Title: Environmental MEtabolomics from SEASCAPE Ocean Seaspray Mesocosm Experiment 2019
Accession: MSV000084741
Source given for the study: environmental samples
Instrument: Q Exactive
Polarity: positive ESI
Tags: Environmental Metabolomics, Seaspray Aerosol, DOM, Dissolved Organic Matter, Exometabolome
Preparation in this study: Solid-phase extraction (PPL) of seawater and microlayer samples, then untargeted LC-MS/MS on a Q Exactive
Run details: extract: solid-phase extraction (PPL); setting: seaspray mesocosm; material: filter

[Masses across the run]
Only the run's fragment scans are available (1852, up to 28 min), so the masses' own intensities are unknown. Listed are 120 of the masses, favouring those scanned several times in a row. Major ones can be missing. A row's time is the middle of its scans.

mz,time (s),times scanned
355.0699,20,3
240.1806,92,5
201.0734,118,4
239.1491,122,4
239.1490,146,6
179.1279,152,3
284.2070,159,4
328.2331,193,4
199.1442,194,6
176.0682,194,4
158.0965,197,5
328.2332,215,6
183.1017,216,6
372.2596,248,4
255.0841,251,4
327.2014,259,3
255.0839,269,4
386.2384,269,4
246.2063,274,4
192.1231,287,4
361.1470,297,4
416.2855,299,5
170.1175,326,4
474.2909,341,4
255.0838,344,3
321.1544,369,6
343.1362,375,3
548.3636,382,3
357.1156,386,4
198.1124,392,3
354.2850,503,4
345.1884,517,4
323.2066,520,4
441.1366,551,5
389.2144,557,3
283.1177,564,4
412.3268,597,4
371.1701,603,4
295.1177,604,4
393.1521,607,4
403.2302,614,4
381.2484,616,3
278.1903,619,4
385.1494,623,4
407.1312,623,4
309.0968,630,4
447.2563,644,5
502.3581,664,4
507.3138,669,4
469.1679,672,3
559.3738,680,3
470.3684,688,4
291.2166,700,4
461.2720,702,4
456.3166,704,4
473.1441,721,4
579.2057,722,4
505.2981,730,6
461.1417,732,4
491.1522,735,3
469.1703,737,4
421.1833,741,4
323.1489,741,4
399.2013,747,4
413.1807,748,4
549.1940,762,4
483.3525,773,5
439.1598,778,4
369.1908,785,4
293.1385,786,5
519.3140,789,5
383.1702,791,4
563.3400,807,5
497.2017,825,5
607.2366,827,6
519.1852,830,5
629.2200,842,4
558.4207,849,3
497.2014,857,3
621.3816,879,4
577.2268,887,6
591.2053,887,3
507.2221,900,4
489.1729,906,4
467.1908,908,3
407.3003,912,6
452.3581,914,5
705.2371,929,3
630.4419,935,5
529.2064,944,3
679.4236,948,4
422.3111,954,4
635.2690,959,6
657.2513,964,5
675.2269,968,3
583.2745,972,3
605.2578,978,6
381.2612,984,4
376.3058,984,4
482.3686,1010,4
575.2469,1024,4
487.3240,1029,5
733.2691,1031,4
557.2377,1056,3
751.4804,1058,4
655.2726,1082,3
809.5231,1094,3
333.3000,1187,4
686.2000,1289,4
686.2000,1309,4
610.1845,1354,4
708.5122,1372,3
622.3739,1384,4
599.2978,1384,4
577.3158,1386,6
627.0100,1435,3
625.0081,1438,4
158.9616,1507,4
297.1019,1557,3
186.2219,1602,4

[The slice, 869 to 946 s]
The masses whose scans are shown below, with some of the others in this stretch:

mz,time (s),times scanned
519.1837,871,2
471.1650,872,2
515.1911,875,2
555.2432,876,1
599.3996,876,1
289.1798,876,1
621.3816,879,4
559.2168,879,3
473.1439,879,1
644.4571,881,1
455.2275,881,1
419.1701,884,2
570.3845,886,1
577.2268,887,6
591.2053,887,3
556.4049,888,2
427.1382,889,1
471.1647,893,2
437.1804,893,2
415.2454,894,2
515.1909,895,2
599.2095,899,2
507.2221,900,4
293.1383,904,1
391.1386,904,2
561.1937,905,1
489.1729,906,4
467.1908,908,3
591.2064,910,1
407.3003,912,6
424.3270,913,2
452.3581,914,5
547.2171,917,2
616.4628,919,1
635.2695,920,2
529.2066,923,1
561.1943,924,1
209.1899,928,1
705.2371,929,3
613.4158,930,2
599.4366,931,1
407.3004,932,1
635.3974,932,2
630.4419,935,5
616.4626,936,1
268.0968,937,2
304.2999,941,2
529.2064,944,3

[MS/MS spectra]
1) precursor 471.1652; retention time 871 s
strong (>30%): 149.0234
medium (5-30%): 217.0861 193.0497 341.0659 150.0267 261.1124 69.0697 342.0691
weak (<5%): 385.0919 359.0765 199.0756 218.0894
Tentative composition C25H27O9+. This ion alone may not settle the call.
Annotated peaks:
- 385.0919 = C20H17O8+ (loss of C5H10O)
- 359.0765 = C18H15O8+ (loss of C7H12O)
- 341.0659 = C18H13O7+ (loss of C7H14O2)
- 261.1124 = C15H17O4+
- 217.0861 = C13H13O3+
- 199.0756 = C13H11O2+
- 193.0497 = C10H9O4+
- 149.0234 = C8H5O3+
- 69.0697 = C5H9+

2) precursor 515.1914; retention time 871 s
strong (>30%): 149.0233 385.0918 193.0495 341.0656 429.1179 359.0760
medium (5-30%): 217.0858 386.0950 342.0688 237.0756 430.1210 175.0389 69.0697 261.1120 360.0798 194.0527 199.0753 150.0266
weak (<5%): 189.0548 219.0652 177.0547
Tentative composition C27H31O10+.
Annotated peaks:
- 429.1179 = C22H21O9+ (loss of C5H10O)
- 385.0918 = C20H17O8+ (loss of C7H14O2)
- 359.0760 = C18H15O8+ (loss of C9H16O2)
- 341.0656 = C18H13O7+ (loss of C9H18O3)
- 261.1120 = C15H17O4+
- 237.0756 = C12H13O5+
- 217.0858 = C13H13O3+
- 199.0753 = C13H11O2+
- 193.0495 = C10H9O4+
- 189.0548 = C11H9O3+
- 175.0389 = C10H7O3+
- 149.0233 = C8H5O3+
- 69.0697 = C5H9+

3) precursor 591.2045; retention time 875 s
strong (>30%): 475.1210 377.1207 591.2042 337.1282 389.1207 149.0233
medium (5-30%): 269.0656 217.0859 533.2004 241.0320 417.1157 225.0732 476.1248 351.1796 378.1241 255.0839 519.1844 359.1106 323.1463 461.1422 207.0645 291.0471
Ion C27H36NaO13+, likely [M+Na]+ of C27H36O13; structure open.
Annotated peaks:
- 591.2042 = C27H36NaO13+ precursor
- 475.1210 = C21H24NaO11+ (loss of C6H12O2)
- 461.1422 = C21H26NaO10+ (loss of C6H10O3)
- 417.1157 = C19H22NaO9+ (loss of C8H14O4)
- 389.1207 = C18H22NaO8+
- 377.1207 = C17H22NaO8+
- 359.1106 = C17H20NaO7+
- 351.1796 = C19H27O6+
- 337.1282 = C17H21O7+
- 323.1463 = C15H24NaO6+
- 291.0471 = C12H12NaO7+
- 269.0656 = C12H13O7+
- 255.0839 = C10H16NaO6+
- 241.0320 = C8H10NaO7+
- 225.0732 = C9H14NaO5+
- 217.0859 = C13H13O3+
- 207.0645 = C11H11O4+
- 149.0233 = C8H5O3+

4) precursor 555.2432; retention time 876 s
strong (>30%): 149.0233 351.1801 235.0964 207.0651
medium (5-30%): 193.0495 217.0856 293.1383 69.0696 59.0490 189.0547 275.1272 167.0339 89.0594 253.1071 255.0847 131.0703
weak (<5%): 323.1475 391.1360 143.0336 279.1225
Tentative composition C27H39O12+. This ion alone may not settle the call.
Annotated peaks:
- 351.1801 = C19H27O6+
- 293.1383 = C16H21O5+
- 275.1272 = C16H19O4+
- 253.1071 = C13H17O5+
- 235.0964 = C13H15O4+
- 217.0856 = C13H13O3+
- 207.0651 = C11H11O4+
- 193.0495 = C10H9O4+
- 189.0547 = C11H9O3+
- 167.0339 = C8H7O4+
- 149.0233 = C8H5O3+
- 131.0703 = C6H11O3+
- 89.0594 = C4H9O2+
- 69.0696 = C5H9+
- 59.0490 = C3H7O+

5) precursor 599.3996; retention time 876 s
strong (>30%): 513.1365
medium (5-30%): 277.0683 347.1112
Tentative composition C29H59O12+. This ion alone may not settle the call.

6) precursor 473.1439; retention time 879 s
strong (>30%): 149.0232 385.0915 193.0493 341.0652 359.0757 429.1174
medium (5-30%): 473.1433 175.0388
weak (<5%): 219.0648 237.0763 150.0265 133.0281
[M+H]+ of C24H24O10; a weak lead is O=C1OCCOCCOC(=O)c2cccc(c2)C(=O)OCCOCCOC(=O)c2cccc1c2 or something close to it. Class: Carboxylic acids and derivatives.
Annotated peaks:
- 473.1433 = C24H25O10+ precursor
- 429.1174 = C22H21O9+ (loss of C2H4O)
- 385.0915 = C20H17O8+ (loss of C4H8O2)
- 359.0757 = C18H15O8+ (loss of C6H10O2)
- 341.0652 = C18H13O7+ (loss of C6H12O3)
- 237.0763 = C12H13O5+
- 219.0648 = C12H11O4+
- 193.0493 = C10H9O4+
- 175.0388 = C10H7O3+
- 149.0232 = C8H5O3+

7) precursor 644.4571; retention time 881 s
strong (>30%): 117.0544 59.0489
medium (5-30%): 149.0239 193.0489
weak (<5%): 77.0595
Ion C31H66NO12+, likely [M+NH4]+ of C31H62O12; structure open.
Annotated peaks:
- 193.0489 = C10H9O4+
- 149.0239 = C8H5O3+
- 117.0544 = C5H9O3+
- 77.0595 = C3H9O2+
- 59.0489 = C3H7O+

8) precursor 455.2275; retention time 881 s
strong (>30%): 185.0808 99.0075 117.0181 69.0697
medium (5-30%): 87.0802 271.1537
Tentative composition C23H35O9+.
Annotated peaks:
- 271.1537 = C14H23O5+ (loss of C9H12O4)
- 185.0808 = C9H13O4+
- 117.0181 = C4H5O4+
- 99.0075 = C4H3O3+
- 87.0802 = C5H11O+
- 69.0697 = C5H9+

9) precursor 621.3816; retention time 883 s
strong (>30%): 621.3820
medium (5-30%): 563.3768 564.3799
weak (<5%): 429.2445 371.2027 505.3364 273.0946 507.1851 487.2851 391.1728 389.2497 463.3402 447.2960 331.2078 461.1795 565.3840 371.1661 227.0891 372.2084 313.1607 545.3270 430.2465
Tentative composition C29H58NaO12+.
Annotated peaks:
- 621.3820 = C29H58NaO12+ precursor
- 505.3364 = C26H49O9+
- 447.2960 = C23H43O8+
- 429.2445 = C20H38NaO8+ (loss of C9H20O4)
- 389.2497 = C18H38NaO7+
- 371.2027 = C17H32NaO7+
- 331.2078 = C15H32NaO6+
- 273.0946 = C10H18NaO7+
- 227.0891 = C9H16NaO5+
Candidates for C29H58O12 [M+Na]+, with the chance of each:
- CC(O)COC(C)COC(C)COC(C)COC(C)COC(C)COC(C)COC(C)COC(C)COCC(=O)O (in silico) 9%
- CC(CO)OCC(C)OCC(C)OCC(C)OCC(C)OCC(C)OCC(C)OCC(C)OCC(C)OCC(=O)O (in silico) 5%
- none of these 86%

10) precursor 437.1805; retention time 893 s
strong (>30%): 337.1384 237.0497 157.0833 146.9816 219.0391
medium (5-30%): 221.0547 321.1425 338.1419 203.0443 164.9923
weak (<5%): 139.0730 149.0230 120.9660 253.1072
Tentative composition C22H29O9+. A better scan would help confirm this. Much of the strong signal is not assigned to this ion.

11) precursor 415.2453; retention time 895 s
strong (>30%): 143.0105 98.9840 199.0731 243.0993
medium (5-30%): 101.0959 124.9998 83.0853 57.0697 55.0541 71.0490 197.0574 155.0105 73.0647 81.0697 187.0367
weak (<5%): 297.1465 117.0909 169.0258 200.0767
Ion C18H40O8P+, likely [M+H]+ of C18H39O8P; structure open. Class: Organic phosphoric acids and derivatives.
Annotated peaks:
- 297.1465 = C12H26O6P+ (loss of C6H14O2)
- 243.0993 = C8H20O6P+ (loss of C10H20O2)
- 199.0731 = C6H16O5P+
- 197.0574 = C6H14O5P+
- 187.0367 = C4H12O6P+
- 169.0258 = C4H10O5P+
- 155.0105 = C3H8O5P+
- 143.0105 = C2H8O5P+
- 124.9998 = C2H6O4P+
- 117.0909 = C6H13O2+
- 101.0959 = C6H13O+
- 98.9840 = H4O4P+
- 83.0853 = C6H11+
- 81.0697 = C6H9+
- 73.0647 = C4H9O+
- 71.0490 = C4H7O+
- 57.0697 = C4H9+
- 55.0541 = C4H7+

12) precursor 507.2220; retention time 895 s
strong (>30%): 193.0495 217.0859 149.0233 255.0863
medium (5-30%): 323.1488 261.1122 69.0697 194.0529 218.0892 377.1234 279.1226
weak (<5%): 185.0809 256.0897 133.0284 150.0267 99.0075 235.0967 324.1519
Ion C26H35O10+, likely [M+H]+ of C26H34O10; structure open.
Annotated peaks:
- 377.1234 = C19H21O8+ (loss of C7H14O2)
- 323.1488 = C17H23O6+ (loss of C9H12O4)
- 279.1226 = C15H19O5+
- 261.1122 = C15H17O4+
- 255.0863 = C12H15O6+
- 217.0859 = C13H13O3+
- 193.0495 = C10H9O4+
- 185.0809 = C9H13O4+
- 149.0233 = C8H5O3+
- 133.0284 = C8H5O2+
- 69.0697 = C5H9+

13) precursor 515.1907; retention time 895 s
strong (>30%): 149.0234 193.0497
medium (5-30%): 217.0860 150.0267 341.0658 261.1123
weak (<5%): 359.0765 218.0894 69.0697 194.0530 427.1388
Tentative composition C27H31O10+.
Annotated peaks:
- 359.0765 = C18H15O8+ (loss of C9H16O2)
- 341.0658 = C18H13O7+ (loss of C9H18O3)
- 261.1123 = C15H17O4+
- 217.0860 = C13H13O3+
- 193.0497 = C10H9O4+
- 149.0234 = C8H5O3+
- 69.0697 = C5H9+

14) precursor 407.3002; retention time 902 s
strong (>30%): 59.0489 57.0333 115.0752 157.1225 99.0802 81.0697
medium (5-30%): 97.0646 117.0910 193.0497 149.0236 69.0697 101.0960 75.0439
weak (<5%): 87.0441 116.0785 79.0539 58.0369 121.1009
[M+H]+ of C21H42O7; best candidate, uncertain: C=CCOCC(C)OCC(C)OCC(C)OCC(C)OCC(C)OCC(C)O. Class: Organooxygen compounds.
Annotated peaks:
- 157.1225 = C9H17O2+
- 117.0910 = C6H13O2+
- 115.0752 = C6H11O2+
- 101.0960 = C6H13O+
- 99.0802 = C6H11O+
- 97.0646 = C6H9O+
- 87.0441 = C4H7O2+
- 81.0697 = C6H9+
- 75.0439 = C3H7O2+
- 69.0697 = C5H9+
- 59.0489 = C3H7O+
- 57.0333 = C3H5O+
Candidates for C21H42O7 [M+H]+, with the chance of each:
- C=CCOCC(C)OCC(C)OCC(C)OCC(C)OCC(C)OCC(C)O 54%
- none of these 46%

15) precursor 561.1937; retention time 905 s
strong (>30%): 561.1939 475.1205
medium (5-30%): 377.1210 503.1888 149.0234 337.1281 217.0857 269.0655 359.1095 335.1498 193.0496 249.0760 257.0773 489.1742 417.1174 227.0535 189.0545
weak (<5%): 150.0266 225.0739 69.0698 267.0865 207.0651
Tentative composition C26H34NaO12+.
Annotated peaks:
- 561.1939 = C26H34NaO12+ precursor
- 503.1888 = C24H32NaO10+ (loss of C2H2O2)
- 475.1205 = C21H24NaO11+ (loss of C5H10O)
- 417.1174 = C21H21O9+
- 377.1210 = C17H22NaO8+ (loss of C9H12O4)
- 359.1095 = C17H20NaO7+
- 337.1281 = C17H21O7+
- 335.1498 = C18H23O6+
- 269.0655 = C12H13O7+
- 267.0865 = C13H15O6+
- 257.0773 = C13H14NaO4+
- 249.0760 = C13H13O5+
- 227.0535 = C8H12NaO6+
- 225.0739 = C9H14NaO5+
- 217.0857 = C13H13O3+
- 207.0651 = C11H11O4+
- 193.0496 = C10H9O4+
- 189.0545 = C11H9O3+
- 149.0234 = C8H5O3+
- 69.0698 = C5H9+

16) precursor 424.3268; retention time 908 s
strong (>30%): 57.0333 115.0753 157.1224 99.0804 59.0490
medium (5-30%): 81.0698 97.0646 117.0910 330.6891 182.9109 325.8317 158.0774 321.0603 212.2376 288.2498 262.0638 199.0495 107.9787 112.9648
Comes out with scan 14, and together they fit one molecule, C21H42O7, as [M+H]+ there and [M+NH4]+ here. [M+NH4]+ of C21H42O7; best candidate, uncertain: C=CCOCC(C)OCC(C)OCC(C)OCC(C)OCC(C)OCC(C)O.
Annotated peaks:
- 212.2376 = C14H30N+
- 157.1224 = C9H17O2+
- 117.0910 = C6H13O2+
- 115.0753 = C6H11O2+
- 99.0804 = C6H11O+
- 97.0646 = C6H9O+
- 81.0698 = C6H9+
- 59.0490 = C3H7O+
- 57.0333 = C3H5O+
Candidates for C21H42O7 [M+NH4]+, with the chance of each:
- C=CCOCC(C)OCC(C)OCC(C)OCC(C)OCC(C)OCC(C)O 61%
- C=CCOC(C)COC(C)COC(C)COC(C)COC(C)COC(C)CO (in silico) 3%
- none of these 36%

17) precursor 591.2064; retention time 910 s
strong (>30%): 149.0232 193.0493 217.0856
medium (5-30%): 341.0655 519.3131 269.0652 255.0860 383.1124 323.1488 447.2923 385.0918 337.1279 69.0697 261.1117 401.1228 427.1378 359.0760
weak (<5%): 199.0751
Ion C29H35O13+, likely [M+H]+ of C29H34O13; structure open.
Annotated peaks:
- 427.1378 = C23H23O8+ (loss of C6H12O5)
- 401.1228 = C21H21O8+ (loss of C8H14O5)
- 385.0918 = C20H17O8+
- 383.1124 = C21H19O7+
- 359.0760 = C18H15O8+
- 341.0655 = C18H13O7+
- 337.1279 = C17H21O7+
- 323.1488 = C17H23O6+
- 269.0652 = C12H13O7+
- 261.1117 = C15H17O4+
- 255.0860 = C12H15O6+
- 217.0856 = C13H13O3+
- 193.0493 = C10H9O4+
- 149.0232 = C8H5O3+
- 69.0697 = C5H9+

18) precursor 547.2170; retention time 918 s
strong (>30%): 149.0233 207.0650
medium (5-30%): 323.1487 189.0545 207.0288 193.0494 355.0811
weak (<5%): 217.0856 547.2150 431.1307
Tentative composition C28H35O11+.
Annotated peaks:
- 547.2150 = C28H35O11+ precursor
- 355.0811 = C19H15O7+ (loss of C9H20O4)
- 323.1487 = C17H23O6+
- 217.0856 = C13H13O3+
- 207.0650 = C11H11O4+
- 207.0288 = C10H7O5+
- 193.0494 = C10H9O4+
- 189.0545 = C11H9O3+
- 149.0233 = C8H5O3+

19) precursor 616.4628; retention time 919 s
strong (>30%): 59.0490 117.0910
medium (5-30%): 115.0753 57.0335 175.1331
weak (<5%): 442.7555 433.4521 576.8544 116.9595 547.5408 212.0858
Likely PPG (10), CC(O)COC(C)COC(C)COC(C)COC(C)COC(C)COC(C)COC(C)COC(C)COC(C)CO (C30H62O11, [M+NH4]+). Class: Organooxygen compounds.
Annotated peaks:
- 175.1331 = C9H19O3+
- 117.0910 = C6H13O2+
- 115.0753 = C6H11O2+
- 59.0490 = C3H7O+
- 57.0335 = C3H5O+
Candidates for C30H62O11 [M+NH4]+, with the chance of each:
- PPG (10), CC(O)COC(C)COC(C)COC(C)COC(C)COC(C)COC(C)COC(C)COC(C)COC(C)CO 80%
- CC(O)COC(C)COC(C)COC(C)COC(C)COCC(C)OCC(C)OCC(C)OCC(C)OCC(C)O 6%
- none of these 14%

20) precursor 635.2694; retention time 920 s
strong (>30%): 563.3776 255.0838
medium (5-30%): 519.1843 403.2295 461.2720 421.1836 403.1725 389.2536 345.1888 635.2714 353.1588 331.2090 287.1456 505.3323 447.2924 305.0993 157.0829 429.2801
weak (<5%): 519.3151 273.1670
Composition C32H43O13+; not identified further. This ion alone may not settle the call.

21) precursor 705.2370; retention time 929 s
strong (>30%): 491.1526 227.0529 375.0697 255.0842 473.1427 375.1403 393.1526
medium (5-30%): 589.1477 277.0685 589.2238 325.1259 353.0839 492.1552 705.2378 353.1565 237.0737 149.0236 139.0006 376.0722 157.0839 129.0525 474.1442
Ion C32H42NaO16+, likely [M+Na]+ of C32H42O16; structure open.
Annotated peaks:
- 705.2378 = C32H42NaO16+ precursor
- 589.2238 = C28H38NaO12+ (loss of C4H4O4)
- 491.1526 = C22H28NaO11+
- 393.1526 = C18H26NaO8+
- 375.1403 = C18H24NaO7+
- 375.0697 = C18H15O9+
- 353.1565 = C16H26NaO7+
- 353.0839 = C14H18NaO9+
- 325.1259 = C14H22NaO7+
- 277.0685 = C12H14NaO6+
- 255.0842 = C10H16NaO6+
- 237.0737 = C10H14NaO5+
- 227.0529 = C8H12NaO6+
- 157.0839 = C6H14NaO3+
- 149.0236 = C8H5O3+
- 139.0006 = C4H4NaO4+
- 129.0525 = C4H10NaO3+

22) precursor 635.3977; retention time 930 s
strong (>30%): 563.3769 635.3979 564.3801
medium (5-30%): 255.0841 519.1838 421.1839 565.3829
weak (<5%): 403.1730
Ion C30H60NaO12+, likely [M+Na]+ of C30H60O12; structure open. A better scan would help confirm this.

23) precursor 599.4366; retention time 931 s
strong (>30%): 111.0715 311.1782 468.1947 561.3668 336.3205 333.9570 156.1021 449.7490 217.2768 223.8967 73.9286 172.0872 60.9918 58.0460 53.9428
Composition C30H63O11+; not identified further. A better scan would help confirm this.

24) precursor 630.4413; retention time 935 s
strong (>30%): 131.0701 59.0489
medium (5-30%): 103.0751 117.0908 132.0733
Appears at about the same time as scan 22, and together they fit one molecule, C30H60O12, as [M+Na]+ there and [M+NH4]+ here. So this ion is probably C30H64NO12+.
Annotated peaks:
- 131.0701 = C6H11O3+
- 117.0908 = C6H13O2+
- 103.0751 = C5H11O2+
- 59.0489 = C3H7O+
Candidates for C30H60O12 [M+NH4]+, with the chance of each:
- CC(O)COC(C)COC(C)COC(C)COC(C)COC(C)COC(C)COC(C)COC(C)COC(C)C(=O)O (in silico) 11%
- CC(O)COC(C)COC(C)COC(C)COC(C)COC(C)COC(C)COC(C)COC(C)COCCC(=O)O 4%
- none of these 85%

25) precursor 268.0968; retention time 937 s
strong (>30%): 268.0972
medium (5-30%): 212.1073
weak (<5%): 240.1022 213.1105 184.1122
Composition C16H14NO3+; not identified further. Class: Coumarins and derivatives.
Annotated peaks:
- 268.0972 = C16H14NO3+ precursor
- 240.1022 = C15H14NO2+ (loss of CO)
- 212.1073 = C14H14NO+ (loss of C2O2)
- 184.1122 = C13H14N+ (loss of C3O3)

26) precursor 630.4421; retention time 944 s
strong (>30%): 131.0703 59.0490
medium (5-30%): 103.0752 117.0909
This mass peaks at the same time as that of scan 22, and the two masses fit one molecule, C30H60O12, as [M+Na]+ there and [M+NH4]+ here. So this ion is probably C30H64NO12+.
Annotated peaks:
- 131.0703 = C6H11O3+
- 117.0909 = C6H13O2+
- 103.0752 = C5H11O2+
- 59.0490 = C3H7O+
Candidates for C30H60O12 [M+NH4]+, with the chance of each:
- CC(O)COC(C)COC(C)COC(C)COC(C)COC(C)COC(C)COC(C)COC(C)COC(C)C(=O)O (in silico) 11%
- CC(O)COC(C)COC(C)COC(C)COC(C)COC(C)COC(C)COC(C)COC(C)COCCC(=O)O 4%
- none of these 85%

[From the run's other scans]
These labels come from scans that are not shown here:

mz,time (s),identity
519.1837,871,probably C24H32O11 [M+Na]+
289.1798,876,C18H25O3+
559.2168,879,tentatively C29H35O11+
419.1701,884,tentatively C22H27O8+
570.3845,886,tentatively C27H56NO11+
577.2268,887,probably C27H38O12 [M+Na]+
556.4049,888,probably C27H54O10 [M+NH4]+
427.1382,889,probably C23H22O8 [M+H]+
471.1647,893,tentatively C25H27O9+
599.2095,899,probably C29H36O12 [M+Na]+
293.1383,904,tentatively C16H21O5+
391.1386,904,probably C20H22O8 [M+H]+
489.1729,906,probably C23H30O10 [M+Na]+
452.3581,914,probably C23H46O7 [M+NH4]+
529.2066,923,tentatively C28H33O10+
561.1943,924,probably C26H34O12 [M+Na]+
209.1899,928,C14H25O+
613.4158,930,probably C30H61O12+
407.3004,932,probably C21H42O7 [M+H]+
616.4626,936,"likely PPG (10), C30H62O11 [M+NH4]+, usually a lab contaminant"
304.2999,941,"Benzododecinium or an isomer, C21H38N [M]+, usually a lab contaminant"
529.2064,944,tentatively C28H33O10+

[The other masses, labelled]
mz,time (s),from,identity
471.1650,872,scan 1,tentatively C25H27O9+
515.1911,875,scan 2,tentatively C27H31O10+
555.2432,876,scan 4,tentatively C27H39O12+
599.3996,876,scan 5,tentatively C29H59O12+
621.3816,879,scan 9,tentatively C29H58NaO12+
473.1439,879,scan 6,"tentatively O=C1OCCOCCOC(=O)c2cccc(c2)C(=O)OCCOCCOC(=O)c2cccc1c2 or an isomer, C24H24O10 [M+H]+, usually a lab contaminant"
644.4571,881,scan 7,probably C31H62O12 [M+NH4]+
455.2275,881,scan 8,tentatively C23H35O9+
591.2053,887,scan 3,probably C27H36O13 [M+Na]+
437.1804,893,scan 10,tentatively C22H29O9+ (the spectrum may be mixed)
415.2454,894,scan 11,probably C18H39O8P [M+H]+
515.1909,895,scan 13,tentatively C27H31O10+
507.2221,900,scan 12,probably C26H34O10 [M+H]+
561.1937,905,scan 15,tentatively C26H34NaO12+
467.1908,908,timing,probably [M+H]+ of the molecule that gives 489.1729 (C23H30O10)
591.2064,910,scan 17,probably C29H34O13 [M+H]+
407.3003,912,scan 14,"tentatively C=CCOCC(C)OCC(C)OCC(C)OCC(C)OCC(C)OCC(C)O, C21H42O7 [M+H]+, usually a lab contaminant"
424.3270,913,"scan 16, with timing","probably [M+NH4]+ of the molecule that gives 407.3003 (tentatively C=CCOCC(C)OCC(C)OCC(C)OCC(C)OCC(C)OCC(C)O), usually a lab contaminant"
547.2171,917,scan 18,tentatively C28H35O11+
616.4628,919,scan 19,"likely PPG (10), C30H62O11 [M+NH4]+, usually a lab contaminant"
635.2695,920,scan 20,probably C32H43O13+
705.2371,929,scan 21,probably C32H42O16 [M+Na]+
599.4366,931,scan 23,probably C30H63O11+
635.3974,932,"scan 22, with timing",probably [M+Na]+ of the molecule that gives 630.4419 (C30H60O12)
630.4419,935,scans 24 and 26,probably C30H60O12 [M+NH4]+
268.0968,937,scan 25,C16H14NO3+

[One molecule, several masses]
- At 906 s, 2 masses probably come from one molecule, C23H30O10: 489.1729 [M+Na]+ and 467.1908 [M+H]+.
- At 912 s, 2 masses probably come from one molecule, tentatively C=CCOCC(C)OCC(C)OCC(C)OCC(C)OCC(C)OCC(C)O (C21H42O7), usually a lab contaminant: 407.3003 [M+H]+ and 424.3270 [M+NH4]+.
- At 935 s, 2 masses probably come from one molecule, C30H60O12: 630.4419 [M+NH4]+ and 635.3974 [M+Na]+.